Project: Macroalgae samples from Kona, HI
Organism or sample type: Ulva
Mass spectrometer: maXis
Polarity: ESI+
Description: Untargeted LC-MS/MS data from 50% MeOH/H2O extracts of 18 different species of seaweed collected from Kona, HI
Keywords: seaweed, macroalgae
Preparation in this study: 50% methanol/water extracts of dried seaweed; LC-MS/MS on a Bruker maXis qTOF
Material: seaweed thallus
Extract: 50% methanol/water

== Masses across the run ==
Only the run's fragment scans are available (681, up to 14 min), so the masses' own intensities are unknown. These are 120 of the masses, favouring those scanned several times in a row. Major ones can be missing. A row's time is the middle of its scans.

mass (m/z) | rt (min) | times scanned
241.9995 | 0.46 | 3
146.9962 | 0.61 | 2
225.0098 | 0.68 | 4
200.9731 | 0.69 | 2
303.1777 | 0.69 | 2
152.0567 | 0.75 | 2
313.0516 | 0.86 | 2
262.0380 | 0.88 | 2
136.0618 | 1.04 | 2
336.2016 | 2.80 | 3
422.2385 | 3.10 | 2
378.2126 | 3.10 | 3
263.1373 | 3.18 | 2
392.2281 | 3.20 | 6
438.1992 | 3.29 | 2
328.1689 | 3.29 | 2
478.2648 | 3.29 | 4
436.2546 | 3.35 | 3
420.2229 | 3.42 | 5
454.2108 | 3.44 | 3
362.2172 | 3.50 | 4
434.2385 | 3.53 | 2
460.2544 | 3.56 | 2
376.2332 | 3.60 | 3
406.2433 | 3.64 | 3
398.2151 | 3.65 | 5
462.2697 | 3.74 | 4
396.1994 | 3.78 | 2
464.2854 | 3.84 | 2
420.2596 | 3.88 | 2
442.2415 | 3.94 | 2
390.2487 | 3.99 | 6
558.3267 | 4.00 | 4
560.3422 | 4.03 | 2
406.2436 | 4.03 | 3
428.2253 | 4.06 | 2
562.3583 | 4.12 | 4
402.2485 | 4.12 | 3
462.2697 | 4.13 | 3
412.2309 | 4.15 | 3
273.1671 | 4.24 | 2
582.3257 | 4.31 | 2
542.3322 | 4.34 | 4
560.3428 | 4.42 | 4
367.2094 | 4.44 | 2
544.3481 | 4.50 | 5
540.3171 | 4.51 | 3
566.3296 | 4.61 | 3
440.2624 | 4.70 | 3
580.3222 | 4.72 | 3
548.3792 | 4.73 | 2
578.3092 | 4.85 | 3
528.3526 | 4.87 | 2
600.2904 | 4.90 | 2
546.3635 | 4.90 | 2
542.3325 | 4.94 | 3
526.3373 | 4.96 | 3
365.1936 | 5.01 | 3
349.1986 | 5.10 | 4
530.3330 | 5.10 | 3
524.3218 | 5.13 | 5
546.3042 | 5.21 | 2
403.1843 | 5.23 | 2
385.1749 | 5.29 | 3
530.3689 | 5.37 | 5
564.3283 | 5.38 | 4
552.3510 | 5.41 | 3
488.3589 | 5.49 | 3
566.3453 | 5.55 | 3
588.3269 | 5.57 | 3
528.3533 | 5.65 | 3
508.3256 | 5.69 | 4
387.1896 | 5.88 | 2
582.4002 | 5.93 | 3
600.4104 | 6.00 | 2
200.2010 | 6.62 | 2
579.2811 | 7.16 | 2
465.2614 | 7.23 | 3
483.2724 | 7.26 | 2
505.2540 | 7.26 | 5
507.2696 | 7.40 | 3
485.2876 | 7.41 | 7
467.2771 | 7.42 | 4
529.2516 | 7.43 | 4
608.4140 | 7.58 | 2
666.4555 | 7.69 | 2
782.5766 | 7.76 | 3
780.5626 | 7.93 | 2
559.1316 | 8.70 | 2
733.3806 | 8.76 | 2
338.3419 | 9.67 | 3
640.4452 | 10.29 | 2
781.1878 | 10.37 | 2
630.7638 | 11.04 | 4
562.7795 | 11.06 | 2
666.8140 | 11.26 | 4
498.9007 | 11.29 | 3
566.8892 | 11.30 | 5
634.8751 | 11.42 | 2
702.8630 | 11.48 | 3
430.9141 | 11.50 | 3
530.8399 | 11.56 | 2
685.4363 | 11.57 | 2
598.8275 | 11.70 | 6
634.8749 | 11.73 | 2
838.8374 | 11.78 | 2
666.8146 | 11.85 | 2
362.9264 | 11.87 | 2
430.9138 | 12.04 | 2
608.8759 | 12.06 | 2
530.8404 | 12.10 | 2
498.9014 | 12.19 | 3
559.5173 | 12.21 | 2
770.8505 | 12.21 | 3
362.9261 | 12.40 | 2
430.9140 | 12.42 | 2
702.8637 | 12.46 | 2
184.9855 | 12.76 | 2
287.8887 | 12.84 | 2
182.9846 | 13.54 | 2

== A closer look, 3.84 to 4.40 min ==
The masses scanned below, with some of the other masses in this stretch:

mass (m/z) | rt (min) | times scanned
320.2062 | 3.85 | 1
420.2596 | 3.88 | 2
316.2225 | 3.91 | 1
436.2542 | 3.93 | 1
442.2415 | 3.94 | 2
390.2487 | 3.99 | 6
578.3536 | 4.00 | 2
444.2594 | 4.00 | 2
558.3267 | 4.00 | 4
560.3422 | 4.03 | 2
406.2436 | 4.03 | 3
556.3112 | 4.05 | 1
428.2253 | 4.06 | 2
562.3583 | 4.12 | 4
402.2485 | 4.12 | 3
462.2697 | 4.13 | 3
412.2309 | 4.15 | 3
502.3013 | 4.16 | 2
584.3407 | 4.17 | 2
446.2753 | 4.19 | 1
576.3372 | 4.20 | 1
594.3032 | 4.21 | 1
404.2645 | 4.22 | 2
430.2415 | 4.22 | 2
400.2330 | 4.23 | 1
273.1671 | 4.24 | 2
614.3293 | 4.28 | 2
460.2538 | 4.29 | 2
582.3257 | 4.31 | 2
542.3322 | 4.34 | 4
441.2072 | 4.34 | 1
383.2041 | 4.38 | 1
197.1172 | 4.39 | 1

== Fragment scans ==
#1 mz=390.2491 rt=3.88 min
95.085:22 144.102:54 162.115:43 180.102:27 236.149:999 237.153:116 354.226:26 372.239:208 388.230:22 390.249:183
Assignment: The ion is best explained as C19H36NO7+.
Assigned peaks:
  m/z 144.102 C7H14NO2+
  m/z 372.239 C19H34NO6+ loss of H2O
  m/z 390.249 precursor

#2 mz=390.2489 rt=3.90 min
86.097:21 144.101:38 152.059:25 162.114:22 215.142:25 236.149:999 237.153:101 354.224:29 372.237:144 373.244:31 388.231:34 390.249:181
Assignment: Mass differences fit H2O to 372.237. Ranked ion formulas (unconfirmed): C19H36NO7+ 0.94. If right, neutral C19H35NO7, [M+H]+.

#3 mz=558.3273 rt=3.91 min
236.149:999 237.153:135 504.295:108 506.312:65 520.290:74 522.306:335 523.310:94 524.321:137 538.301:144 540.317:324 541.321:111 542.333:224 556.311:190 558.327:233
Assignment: Mass differences fit H2O to 540.317, 2 H2O to 522.306, 3 H2O to 504.295.

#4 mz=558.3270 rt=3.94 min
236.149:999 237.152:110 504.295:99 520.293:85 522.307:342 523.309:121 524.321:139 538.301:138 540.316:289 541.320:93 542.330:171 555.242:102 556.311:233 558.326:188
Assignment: Formula C28H47NO10 ([M+H]+), rings plus double bonds: 6. No structure assigned.
Assigned peaks:
  m/z 504.295 C28H42NO7+ loss of 3 H2O
  m/z 522.307 C28H44NO8+ loss of 2 H2O
  m/z 540.316 C28H46NO9+ loss of H2O
  m/z 558.326 precursor

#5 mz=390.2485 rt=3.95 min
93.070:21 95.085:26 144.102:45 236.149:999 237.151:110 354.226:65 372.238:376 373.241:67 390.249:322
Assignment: Formula only (level 4): ion C19H36NO7+; adduct uncertain.
Assigned peaks:
  m/z 144.102 C7H14NO2+
  m/z 372.238 C19H34NO6+ loss of H2O
  m/z 390.249 precursor

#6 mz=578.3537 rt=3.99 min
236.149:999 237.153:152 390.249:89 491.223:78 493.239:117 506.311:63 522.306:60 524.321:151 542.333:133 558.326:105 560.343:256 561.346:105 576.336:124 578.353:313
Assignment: Mass differences fit H2O to 560.343, 2 H2O to 542.333, 3 H2O to 524.321.

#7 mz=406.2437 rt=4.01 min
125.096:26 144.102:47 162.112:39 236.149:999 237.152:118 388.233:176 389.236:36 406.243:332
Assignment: C19H36NO8+; most likely C19H35NO8 as [M+H]+. No structure assigned.
Assigned peaks:
  m/z 144.102 C7H14NO2+
  m/z 388.233 C19H34NO7+ loss of H2O
  m/z 406.243 precursor

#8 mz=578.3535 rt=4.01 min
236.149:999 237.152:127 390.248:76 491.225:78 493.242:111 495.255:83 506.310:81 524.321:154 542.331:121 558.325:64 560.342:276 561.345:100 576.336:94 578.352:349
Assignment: Best formula C28H51NO11 as [M+H]+; not identified further.
Assigned peaks:
  m/z 390.248 C19H36NO7+ loss of C9H16O4
  m/z 506.310 C28H44NO7+
  m/z 524.321 C28H46NO8+ loss of 3 H2O
  m/z 542.331 C28H48NO9+ loss of 2 H2O
  m/z 560.342 C28H50NO10+ loss of H2O
  m/z 578.352 precursor

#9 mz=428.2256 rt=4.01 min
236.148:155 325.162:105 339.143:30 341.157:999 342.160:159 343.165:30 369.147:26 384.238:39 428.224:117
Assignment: Comes out with scan 7, and the two masses fit one molecule, C19H35NO8, as [M+H]+ there and [M+Na]+ here. So this ion is probably C19H35NNaO8+.
Assigned peaks:
  m/z 325.162 C15H26NaO6+ loss of C4H9NO2
  m/z 341.157 C15H26NaO7+ loss of C4H9NO
  m/z 428.224 precursor

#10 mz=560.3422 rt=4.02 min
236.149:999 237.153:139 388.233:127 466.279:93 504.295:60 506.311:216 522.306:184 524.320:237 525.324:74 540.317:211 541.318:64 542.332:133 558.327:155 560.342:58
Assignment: Elutes with scan 8, and together they fit one molecule, C28H51NO11, as [M+H]+ there and [M+H-H2O]+ here. Without that clue: Mass differences fit H2O to 542.332, 2 H2O to 524.320, 3 H2O to 506.311.

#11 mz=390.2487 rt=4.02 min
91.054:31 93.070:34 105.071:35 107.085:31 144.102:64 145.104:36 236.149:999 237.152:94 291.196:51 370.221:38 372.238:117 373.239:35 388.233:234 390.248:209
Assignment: Formula only (level 4): ion C19H36NO7+; adduct uncertain.
Assigned peaks:
  m/z 144.102 C7H14NO2+
  m/z 291.196 C18H27O3+
  m/z 372.238 C19H34NO6+ loss of H2O
  m/z 390.248 precursor

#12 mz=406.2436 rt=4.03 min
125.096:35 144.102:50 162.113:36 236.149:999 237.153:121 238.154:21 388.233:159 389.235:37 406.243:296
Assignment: C19H36NO8+; most likely C19H35NO8 as [M+H]+. No structure assigned. Likely class: Fatty Acyls.
Assigned peaks:
  m/z 144.102 C7H14NO2+
  m/z 388.233 C19H34NO7+ loss of H2O
  m/z 406.243 precursor

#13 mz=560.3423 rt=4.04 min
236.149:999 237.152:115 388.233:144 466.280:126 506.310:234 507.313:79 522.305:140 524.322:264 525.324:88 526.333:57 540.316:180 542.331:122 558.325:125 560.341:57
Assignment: Appears at about the same time as scan 8, and the two masses fit one molecule, C28H51NO11, as [M+H]+ there and [M+H-H2O]+ here. Going by this scan only: Mass differences fit H2O to 542.331, 2 H2O to 524.322, 3 H2O to 506.310. Ranked ion formulas (unconfirmed): C28H50NO10+ 0.90. If right, neutral C28H49NO10, [M+H]+. If C28H50NO10+: assigned product ions: 542.331 C28H48NO9+, 524.322 C28H46NO8+, 506.310 C28H44NO7+, 466.280 C25H40NO7+, 388.233 C19H34NO7+.

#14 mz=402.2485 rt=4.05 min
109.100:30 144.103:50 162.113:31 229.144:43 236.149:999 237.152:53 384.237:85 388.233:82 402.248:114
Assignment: Ion C20H36NO7+; neutral C20H35NO7, RDBE 4; structure open.
Assigned peaks:
  m/z 229.144 C12H21O4+ loss of C8H15NO3
  m/z 384.237 C20H34NO6+ loss of H2O
  m/z 388.233 C19H34NO7+ loss of CH2
  m/z 402.248 precursor

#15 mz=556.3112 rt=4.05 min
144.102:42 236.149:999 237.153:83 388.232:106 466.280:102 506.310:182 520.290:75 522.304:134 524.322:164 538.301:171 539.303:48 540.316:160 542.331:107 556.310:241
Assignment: Formula only (level 4): ion C28H46NO10+; adduct uncertain.
Assigned peaks:
  m/z 144.102 C7H14NO2+
  m/z 388.232 C19H34NO7+ loss of C9H12O3
  m/z 466.280 C25H40NO7+ loss of C3H6O3
  m/z 520.290 C28H42NO8+ loss of 2 H2O
  m/z 538.301 C28H44NO9+ loss of H2O
  m/z 556.310 precursor

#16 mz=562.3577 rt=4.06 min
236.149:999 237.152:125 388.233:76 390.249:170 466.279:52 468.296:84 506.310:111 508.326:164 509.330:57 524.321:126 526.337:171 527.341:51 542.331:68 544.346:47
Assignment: Tentative composition C28H52NO10+.
Assigned peaks:
  m/z 388.233 C19H34NO7+ loss of C9H18O3
  m/z 390.249 C19H36NO7+ loss of C9H16O3
  m/z 466.279 C25H40NO7+
  m/z 468.296 C25H42NO7+
  m/z 508.326 C28H46NO7+ loss of 3 H2O
  m/z 526.337 C28H48NO8+ loss of 2 H2O
  m/z 544.346 C28H50NO9+ loss of H2O

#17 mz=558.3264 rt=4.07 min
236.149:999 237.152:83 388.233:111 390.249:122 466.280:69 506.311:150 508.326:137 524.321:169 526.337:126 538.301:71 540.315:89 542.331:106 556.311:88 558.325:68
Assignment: Level 4: C28H48NO10+.
Assigned peaks:
  m/z 388.233 C19H34NO7+ loss of C9H14O3
  m/z 390.249 C19H36NO7+ loss of C9H12O3
  m/z 466.280 C25H40NO7+ loss of C3H8O3
  m/z 540.315 C28H46NO9+ loss of H2O
  m/z 558.325 precursor

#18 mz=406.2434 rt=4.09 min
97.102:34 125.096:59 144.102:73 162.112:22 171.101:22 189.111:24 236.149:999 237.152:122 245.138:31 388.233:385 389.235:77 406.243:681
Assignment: C19H36NO8+; most likely C19H35NO8 as [M+H]+. No structure assigned.
Assigned peaks:
  m/z 125.096 C8H13O+
  m/z 144.102 C7H14NO2+
  m/z 388.233 C19H34NO7+ loss of H2O
  m/z 406.243 precursor

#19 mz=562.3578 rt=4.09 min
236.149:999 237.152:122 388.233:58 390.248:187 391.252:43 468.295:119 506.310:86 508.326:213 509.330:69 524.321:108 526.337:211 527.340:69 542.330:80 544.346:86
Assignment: Tentative composition C28H52NO10+.
Assigned peaks:
  m/z 388.233 C19H34NO7+ loss of C9H18O3
  m/z 390.248 C19H36NO7+ loss of C9H16O3
  m/z 468.295 C25H42NO7+
  m/z 508.326 C28H46NO7+ loss of 3 H2O
  m/z 526.337 C28H48NO8+ loss of 2 H2O
  m/z 544.346 C28H50NO9+ loss of H2O

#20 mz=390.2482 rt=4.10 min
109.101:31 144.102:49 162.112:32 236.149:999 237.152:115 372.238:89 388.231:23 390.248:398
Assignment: The ion is best explained as C19H36NO7+.
Assigned peaks:
  m/z 144.102 C7H14NO2+
  m/z 372.238 C19H34NO6+ loss of H2O
  m/z 390.248 precursor

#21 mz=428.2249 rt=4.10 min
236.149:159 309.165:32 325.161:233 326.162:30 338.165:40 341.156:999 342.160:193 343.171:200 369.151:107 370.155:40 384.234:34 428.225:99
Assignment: Comes out with scan 7, and together they fit one molecule, C19H35NO8, as [M+H]+ there and [M+Na]+ here. The ion is then C19H35NNaO8+.
Assigned peaks:
  m/z 325.161 C15H26NaO6+ loss of C4H9NO2
  m/z 341.156 C15H26NaO7+ loss of C4H9NO
  m/z 343.171 C15H28NaO7+ loss of C4H7NO
  m/z 369.151 C16H26NaO8+ loss of C3H9N
  m/z 428.225 precursor

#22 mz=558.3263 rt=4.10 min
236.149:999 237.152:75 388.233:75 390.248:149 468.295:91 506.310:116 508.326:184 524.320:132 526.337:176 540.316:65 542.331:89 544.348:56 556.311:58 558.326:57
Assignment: Formula only (level 4): ion C28H48NO10+; adduct uncertain.
Assigned peaks:
  m/z 388.233 C19H34NO7+ loss of C9H14O3
  m/z 390.248 C19H36NO7+ loss of C9H12O3
  m/z 468.295 C25H42NO7+ loss of C3H6O3
  m/z 540.316 C28H46NO9+ loss of H2O
  m/z 558.326 precursor

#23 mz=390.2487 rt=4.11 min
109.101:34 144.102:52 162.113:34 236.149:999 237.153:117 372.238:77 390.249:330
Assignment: Formula only (level 4): ion C19H36NO7+; adduct uncertain.
Assigned peaks:
  m/z 144.102 C7H14NO2+
  m/z 372.238 C19H34NO6+ loss of H2O
  m/z 390.249 precursor

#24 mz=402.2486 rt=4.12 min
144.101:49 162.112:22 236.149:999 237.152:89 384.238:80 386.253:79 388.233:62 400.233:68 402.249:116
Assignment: Tentative composition C20H36NO7+. This ion alone may not settle the call.
Assigned peaks:
  m/z 384.238 C20H34NO6+ loss of H2O
  m/z 388.233 C19H34NO7+ loss of CH2
  m/z 402.249 precursor

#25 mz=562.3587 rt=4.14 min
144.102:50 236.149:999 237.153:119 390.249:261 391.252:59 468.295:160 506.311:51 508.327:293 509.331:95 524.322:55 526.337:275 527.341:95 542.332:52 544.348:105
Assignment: Tentative composition C28H52NO10+.
Assigned peaks:
  m/z 144.102 C7H14NO2+
  m/z 390.249 C19H36NO7+ loss of C9H16O3
  m/z 468.295 C25H42NO7+
  m/z 508.327 C28H46NO7+ loss of 3 H2O
  m/z 526.337 C28H48NO8+ loss of 2 H2O
  m/z 544.348 C28H50NO9+ loss of H2O

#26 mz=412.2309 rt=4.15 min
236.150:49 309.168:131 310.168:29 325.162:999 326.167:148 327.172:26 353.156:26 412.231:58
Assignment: Ranked ion formulas (unconfirmed): C19H35NNaO7+ 0.30.

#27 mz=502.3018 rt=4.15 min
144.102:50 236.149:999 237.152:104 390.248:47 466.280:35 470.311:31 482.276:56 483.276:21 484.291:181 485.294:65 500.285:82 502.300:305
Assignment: Mass differences fit H2O to 484.291. Ranked ion formulas (unconfirmed): C25H44NO9+ 0.76; C26H48NO4S2+ 0.14. If right, neutral C25H43NO9, [M+H]+. If C25H44NO9+: peaks explained: 484.291 C25H42NO8+, 390.248 C19H36NO7+, 144.102 C7H14NO2+.

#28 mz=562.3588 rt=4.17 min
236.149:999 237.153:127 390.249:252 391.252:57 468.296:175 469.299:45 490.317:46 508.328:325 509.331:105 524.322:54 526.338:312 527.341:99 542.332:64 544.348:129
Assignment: Tentative composition C28H52NO10+.
Assigned peaks:
  m/z 390.249 C19H36NO7+ loss of C9H16O3
  m/z 468.296 C25H42NO7+
  m/z 490.317 C28H44NO6+
  m/z 508.328 C28H46NO7+ loss of 3 H2O
  m/z 526.338 C28H48NO8+ loss of 2 H2O
  m/z 544.348 C28H50NO9+ loss of H2O

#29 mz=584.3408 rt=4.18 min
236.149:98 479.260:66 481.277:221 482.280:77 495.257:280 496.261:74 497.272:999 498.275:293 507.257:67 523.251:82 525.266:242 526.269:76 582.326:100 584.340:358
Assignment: Tentative composition C28H51NNaO10+. This ion alone may not settle the call.
Assigned peaks:
  m/z 479.260 C24H40NaO8+ loss of C4H11NO2
  m/z 495.257 C24H40NaO9+ loss of C4H11NO
  m/z 525.266 C25H42NaO10+ loss of C3H9N
  m/z 584.340 precursor

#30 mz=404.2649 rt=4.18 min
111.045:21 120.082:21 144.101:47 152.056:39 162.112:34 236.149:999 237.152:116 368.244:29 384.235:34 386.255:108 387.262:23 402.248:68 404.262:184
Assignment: Tentative composition C20H38NO7+.
Assigned peaks:
  m/z 144.101 C7H14NO2+
  m/z 386.255 C20H36NO6+ loss of H2O
  m/z 404.262 precursor

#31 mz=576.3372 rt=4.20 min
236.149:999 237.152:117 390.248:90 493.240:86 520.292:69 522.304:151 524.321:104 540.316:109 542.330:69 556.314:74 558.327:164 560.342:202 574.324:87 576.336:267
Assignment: Ion C28H50NO11+; neutral C28H49NO11, RDBE 5; structure open.
Assigned peaks:
  m/z 390.248 C19H36NO7+ loss of C9H14O4
  m/z 522.304 C28H44NO8+ loss of 3 H2O
  m/z 540.316 C28H46NO9+ loss of 2 H2O
  m/z 558.327 C28H48NO10+ loss of H2O
  m/z 576.336 precursor

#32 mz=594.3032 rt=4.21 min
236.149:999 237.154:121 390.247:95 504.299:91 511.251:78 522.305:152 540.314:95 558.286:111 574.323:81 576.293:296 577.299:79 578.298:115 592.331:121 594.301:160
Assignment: Tentative composition C32H45NNaO8+.
Assigned peaks:
  m/z 576.293 C32H43NNaO7+ loss of H2O
  m/z 594.301 precursor

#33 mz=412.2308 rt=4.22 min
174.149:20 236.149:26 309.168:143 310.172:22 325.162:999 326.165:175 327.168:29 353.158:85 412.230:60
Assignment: Ranked ion formulas (unconfirmed): C19H35NNaO7+ 0.32.

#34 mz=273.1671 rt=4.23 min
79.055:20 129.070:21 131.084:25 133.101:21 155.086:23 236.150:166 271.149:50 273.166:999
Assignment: Fragments with one fitting formula: 133.101 C10H13+, 129.070 C10H9+.

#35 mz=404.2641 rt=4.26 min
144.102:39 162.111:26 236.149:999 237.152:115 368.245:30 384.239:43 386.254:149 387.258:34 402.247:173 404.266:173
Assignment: Tentative composition C20H38NO7+.
Assigned peaks:
  m/z 386.254 C20H36NO6+ loss of H2O
  m/z 404.266 precursor

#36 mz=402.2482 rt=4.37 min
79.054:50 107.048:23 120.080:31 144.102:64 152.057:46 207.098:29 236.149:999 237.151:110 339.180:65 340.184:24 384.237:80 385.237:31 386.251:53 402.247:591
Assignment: Tentative composition C20H36NO7+. This ion alone may not settle the call.
Assigned peaks:
  m/z 79.054 C6H7+
  m/z 339.180 C18H27O6+
  m/z 384.237 C20H34NO6+ loss of H2O
  m/z 402.247 precursor

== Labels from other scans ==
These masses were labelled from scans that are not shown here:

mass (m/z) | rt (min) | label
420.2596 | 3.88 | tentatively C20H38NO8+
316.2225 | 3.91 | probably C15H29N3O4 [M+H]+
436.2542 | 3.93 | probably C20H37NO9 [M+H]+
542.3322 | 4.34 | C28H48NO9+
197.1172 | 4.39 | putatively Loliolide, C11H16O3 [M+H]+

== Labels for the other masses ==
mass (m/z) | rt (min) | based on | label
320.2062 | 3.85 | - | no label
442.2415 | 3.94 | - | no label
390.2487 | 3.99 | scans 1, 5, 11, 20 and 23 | C19H36NO7+
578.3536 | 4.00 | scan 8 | probably C28H51NO11 [M+H]+
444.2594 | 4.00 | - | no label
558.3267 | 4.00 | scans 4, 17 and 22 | probably C28H47NO10 [M+H]+
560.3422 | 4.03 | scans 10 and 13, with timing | probably [M+H-H2O]+ of the molecule that gives 578.3536 (C28H51NO11)
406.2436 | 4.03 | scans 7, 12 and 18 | probably C19H35NO8 [M+H]+
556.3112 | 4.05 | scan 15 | C28H46NO10+
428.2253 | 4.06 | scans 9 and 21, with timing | probably [M+Na]+ of the molecule that gives 406.2436 (C19H35NO8)
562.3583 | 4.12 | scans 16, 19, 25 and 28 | tentatively C28H52NO10+
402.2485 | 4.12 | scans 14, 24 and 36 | C20H36NO7+
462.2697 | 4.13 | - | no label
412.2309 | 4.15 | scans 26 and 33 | no label
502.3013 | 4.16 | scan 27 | no label
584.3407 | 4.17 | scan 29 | tentatively C28H51NNaO10+
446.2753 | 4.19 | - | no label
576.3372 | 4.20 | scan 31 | C28H50NO11+
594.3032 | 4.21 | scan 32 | tentatively C32H45NNaO8+
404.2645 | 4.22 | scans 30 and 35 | tentatively C20H38NO7+
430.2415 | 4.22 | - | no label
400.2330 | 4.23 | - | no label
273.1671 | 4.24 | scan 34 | no label
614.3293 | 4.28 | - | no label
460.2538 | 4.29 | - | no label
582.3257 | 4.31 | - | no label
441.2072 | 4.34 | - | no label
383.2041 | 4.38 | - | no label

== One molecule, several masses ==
- At 4.00 min, 2 masses probably come from one molecule, C28H51NO11: 578.3536 [M+H]+ and 560.3422 [M+H-H2O]+.
- At 4.03 min, 2 masses probably come from one molecule, C19H35NO8: 406.2436 [M+H]+ and 428.2253 [M+Na]+.